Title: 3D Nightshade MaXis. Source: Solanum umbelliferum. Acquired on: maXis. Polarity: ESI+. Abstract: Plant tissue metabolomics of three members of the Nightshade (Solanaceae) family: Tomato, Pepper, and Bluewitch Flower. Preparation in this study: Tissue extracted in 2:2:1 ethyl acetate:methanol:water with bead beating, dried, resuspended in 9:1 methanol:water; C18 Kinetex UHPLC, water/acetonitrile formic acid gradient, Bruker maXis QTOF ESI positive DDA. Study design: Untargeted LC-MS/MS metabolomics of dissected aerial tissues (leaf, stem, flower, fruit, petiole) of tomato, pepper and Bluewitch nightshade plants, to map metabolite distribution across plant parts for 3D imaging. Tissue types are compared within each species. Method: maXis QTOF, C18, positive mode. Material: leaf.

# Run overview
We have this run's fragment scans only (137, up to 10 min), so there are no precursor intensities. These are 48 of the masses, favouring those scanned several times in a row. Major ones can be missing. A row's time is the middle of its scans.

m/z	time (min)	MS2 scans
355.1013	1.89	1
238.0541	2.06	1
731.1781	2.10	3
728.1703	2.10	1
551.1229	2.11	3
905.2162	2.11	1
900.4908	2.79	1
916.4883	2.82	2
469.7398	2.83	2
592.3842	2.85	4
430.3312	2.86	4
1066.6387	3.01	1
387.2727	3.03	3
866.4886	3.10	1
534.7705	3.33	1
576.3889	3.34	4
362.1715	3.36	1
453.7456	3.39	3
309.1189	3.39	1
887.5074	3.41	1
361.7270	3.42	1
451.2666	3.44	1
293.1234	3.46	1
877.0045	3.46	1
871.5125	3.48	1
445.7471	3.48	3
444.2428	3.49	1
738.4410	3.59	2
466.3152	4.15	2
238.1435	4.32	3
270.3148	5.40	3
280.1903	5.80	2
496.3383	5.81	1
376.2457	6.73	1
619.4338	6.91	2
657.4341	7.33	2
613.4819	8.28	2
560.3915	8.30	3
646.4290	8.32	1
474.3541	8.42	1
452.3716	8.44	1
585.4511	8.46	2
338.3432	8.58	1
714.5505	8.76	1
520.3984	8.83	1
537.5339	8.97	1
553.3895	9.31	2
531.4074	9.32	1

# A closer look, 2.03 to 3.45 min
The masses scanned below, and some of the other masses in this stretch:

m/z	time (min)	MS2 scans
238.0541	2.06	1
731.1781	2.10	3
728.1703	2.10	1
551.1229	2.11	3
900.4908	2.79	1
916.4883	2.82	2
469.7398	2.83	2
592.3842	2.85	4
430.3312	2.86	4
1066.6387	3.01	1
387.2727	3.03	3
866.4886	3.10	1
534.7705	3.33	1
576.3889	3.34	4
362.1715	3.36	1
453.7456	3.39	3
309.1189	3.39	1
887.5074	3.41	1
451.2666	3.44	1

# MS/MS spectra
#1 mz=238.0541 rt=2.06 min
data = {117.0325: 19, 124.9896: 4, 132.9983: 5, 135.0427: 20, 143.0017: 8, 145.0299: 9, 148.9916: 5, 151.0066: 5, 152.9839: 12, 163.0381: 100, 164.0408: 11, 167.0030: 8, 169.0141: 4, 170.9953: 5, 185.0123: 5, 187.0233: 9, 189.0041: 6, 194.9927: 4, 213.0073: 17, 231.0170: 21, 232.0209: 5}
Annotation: Likely calcium adduct ion: CaC7H18O4S+.

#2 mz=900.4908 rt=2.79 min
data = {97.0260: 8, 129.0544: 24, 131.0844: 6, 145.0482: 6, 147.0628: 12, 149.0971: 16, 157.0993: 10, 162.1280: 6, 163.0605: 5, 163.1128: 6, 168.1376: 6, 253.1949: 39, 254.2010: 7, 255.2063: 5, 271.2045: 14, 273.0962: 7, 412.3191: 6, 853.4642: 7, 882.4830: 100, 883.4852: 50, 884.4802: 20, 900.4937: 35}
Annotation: Tentatively CC1CNC2(OC3CC4C5CC=C6CC(OC7OC(CO)C(O)C(OC8OC(CO)C(O)C(O)C8O)C7OC7OC(C)C(O)C(O)C7O)CCC6(C)C5CCC4(C)C3C2C)C(O)C1 or a related isomer (C45H73NO17, [M+H]+).
Peak assignments: 900.4937: precursor | 882.4830: C45H72NO16+ (H2O lost) | 853.4642: C44H69O16+ (CH5NO lost) | 412.3191: C27H42NO2+ | 273.0962: C12H17O7+ | 271.2045: C19H27O+ | 253.1949: C19H25+ | 168.1376: C10H18NO+ | 163.1128: C11H15O+ | 163.0605: C6H11O5+ | 162.1280: C11H16N+ | 149.0971: C10H13O+ | 145.0482: C6H9O4+ | 131.0844: C10H11+ | 129.0544: C6H9O3+

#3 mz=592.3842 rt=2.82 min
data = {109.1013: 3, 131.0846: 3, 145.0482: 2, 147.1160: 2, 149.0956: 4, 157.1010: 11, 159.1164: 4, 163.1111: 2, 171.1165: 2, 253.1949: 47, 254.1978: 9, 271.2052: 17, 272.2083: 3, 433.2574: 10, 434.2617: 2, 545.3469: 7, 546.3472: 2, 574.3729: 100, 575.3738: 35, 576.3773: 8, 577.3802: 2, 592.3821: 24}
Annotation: C33H54NO8+; most likely C33H53NO8 as [M+H]+. No structure assigned.
Peak assignments: 592.3821: precursor | 574.3729: C33H52NO7+ (H2O lost) | 545.3469: C32H49O7+ (CH5NO lost) | 433.2574: C25H37O6+ (C8H17NO2 lost) | 271.2052: C19H27O+ | 253.1949: C19H25+ | 157.1010: C12H13+ | 149.0956: C10H13O+

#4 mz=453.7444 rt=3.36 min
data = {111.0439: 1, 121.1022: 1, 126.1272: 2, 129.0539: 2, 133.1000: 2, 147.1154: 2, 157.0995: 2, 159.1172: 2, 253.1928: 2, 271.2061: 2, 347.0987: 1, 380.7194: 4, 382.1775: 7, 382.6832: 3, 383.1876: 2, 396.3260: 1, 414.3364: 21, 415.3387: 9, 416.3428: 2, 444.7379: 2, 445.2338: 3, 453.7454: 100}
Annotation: Low-mass fragments fit 159.1172 C12H15+, 126.1272 C8H16N+, 121.1022 C9H13+. No confident formula. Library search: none.

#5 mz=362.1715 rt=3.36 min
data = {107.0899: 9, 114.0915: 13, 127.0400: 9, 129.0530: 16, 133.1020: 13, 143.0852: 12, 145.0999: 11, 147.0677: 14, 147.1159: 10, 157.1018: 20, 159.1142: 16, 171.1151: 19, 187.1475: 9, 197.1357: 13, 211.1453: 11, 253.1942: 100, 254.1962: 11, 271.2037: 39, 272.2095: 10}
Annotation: Low-mass fragments fit 157.1018 C12H13+, 143.0852 C11H11+, 133.1020 C10H13+. No confident formula. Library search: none.

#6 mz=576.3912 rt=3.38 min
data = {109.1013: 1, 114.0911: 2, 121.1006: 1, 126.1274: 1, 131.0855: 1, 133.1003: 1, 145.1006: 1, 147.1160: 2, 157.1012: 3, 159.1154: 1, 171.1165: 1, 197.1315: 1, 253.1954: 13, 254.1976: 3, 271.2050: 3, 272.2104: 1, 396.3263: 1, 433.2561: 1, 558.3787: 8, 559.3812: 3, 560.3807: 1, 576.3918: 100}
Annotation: Tentatively 3beta-{O-glucopyranosyloxy}-22alphaN-spirosol-5-ene, CC1CCC2(NC1)OC1CC3C4CC=C5CC(OC6OC(CO)C(O)C(O)C6O)CCC5(C)C4CCC3(C)C1C2C or a related isomer (C33H53NO7, [M+H]+). Likely class: Steroids and steroid derivatives.
Peak assignments: 576.3918: precursor | 558.3787: C33H52NO6+ (H2O lost) | 433.2561: C25H37O6+ (C8H17NO lost) | 396.3263: C27H42NO+ (C6H12O6 lost) | 271.2050: C19H27O+ | 253.1954: C19H25+ | 197.1315: C15H17+ | 171.1165: C13H15+ | 157.1012: C12H13+ | 147.1160: C11H15+ | 145.1006: C11H13+ | 133.1003: C10H13+ | 131.0855: C10H11+ | 126.1274: C8H16N+ | 121.1006: C9H13+ | 114.0911: C6H12NO+ | 109.1013: C8H13+

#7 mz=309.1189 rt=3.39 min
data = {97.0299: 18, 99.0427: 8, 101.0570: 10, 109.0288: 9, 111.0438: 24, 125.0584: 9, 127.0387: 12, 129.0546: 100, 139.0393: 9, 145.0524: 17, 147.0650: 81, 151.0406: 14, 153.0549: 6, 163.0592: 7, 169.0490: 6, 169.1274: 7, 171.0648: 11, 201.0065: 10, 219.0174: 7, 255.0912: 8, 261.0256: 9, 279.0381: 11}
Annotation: Best ion formula, uncertain: C12H21O9+.
Peak assignments: 171.0648: C8H11O4+ (C4H10O5 lost) | 169.0490: C8H9O4+ | 163.0592: C6H11O5+ (C6H10O4 lost) | 153.0549: C8H9O3+ | 147.0650: C6H11O4+ (C6H10O5 lost) | 139.0393: C7H7O3+ | 129.0546: C6H9O3+ (C6H12O6 lost) | 127.0387: C6H7O3+ (C6H14O6 lost) | 125.0584: C7H9O2+ (C5H12O7 lost) | 111.0438: C6H7O2+ (C6H14O7 lost) | 109.0288: C6H5O2+ | 99.0427: C5H7O2+
Possible structures for C12H22O10 [M+H-H2O]+ (probability): Neohesperidose, CC1OC(OC2C(O)OC(CO)C(O)C2O)C(O)C(O)C1O: 0.20 | other: 0.80

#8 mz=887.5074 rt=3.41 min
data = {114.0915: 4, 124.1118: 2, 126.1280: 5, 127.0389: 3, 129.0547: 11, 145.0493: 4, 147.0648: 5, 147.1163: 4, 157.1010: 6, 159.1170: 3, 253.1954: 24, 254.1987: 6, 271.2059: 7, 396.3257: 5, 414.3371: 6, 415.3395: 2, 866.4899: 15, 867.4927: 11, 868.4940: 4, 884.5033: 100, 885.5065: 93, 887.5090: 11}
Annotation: Low-mass fragments fit 157.1010 C12H13+, 126.1280 C8H16N+. No confident formula. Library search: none.

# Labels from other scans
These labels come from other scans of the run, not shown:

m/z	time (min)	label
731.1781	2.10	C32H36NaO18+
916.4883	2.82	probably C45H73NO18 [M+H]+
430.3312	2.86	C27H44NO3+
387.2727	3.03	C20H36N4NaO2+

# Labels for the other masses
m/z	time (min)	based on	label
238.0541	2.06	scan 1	probably a calcium adduct ion
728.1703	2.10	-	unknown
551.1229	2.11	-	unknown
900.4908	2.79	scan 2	tentatively CC1CNC2(OC3CC4C5CC=C6CC(OC7OC(CO)C(O)C(OC8OC(CO)C(O)C(O)C8O)C7OC7OC(C)C(O)C(O)C7O)CCC6(C)C5CCC4(C)C3C2C)C(O)C1 or an isomer, C45H73NO17 [M+H]+
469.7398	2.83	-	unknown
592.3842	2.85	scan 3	probably C33H53NO8 [M+H]+
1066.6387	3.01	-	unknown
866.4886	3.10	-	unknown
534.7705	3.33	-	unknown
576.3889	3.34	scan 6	tentatively 3beta-{O-glucopyranosyloxy}-22alphaN-spirosol-5-ene or an isomer, C33H53NO7 [M+H]+
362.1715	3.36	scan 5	unknown
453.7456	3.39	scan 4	unknown
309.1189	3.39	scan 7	tentatively C12H21O9+
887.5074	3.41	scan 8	unknown
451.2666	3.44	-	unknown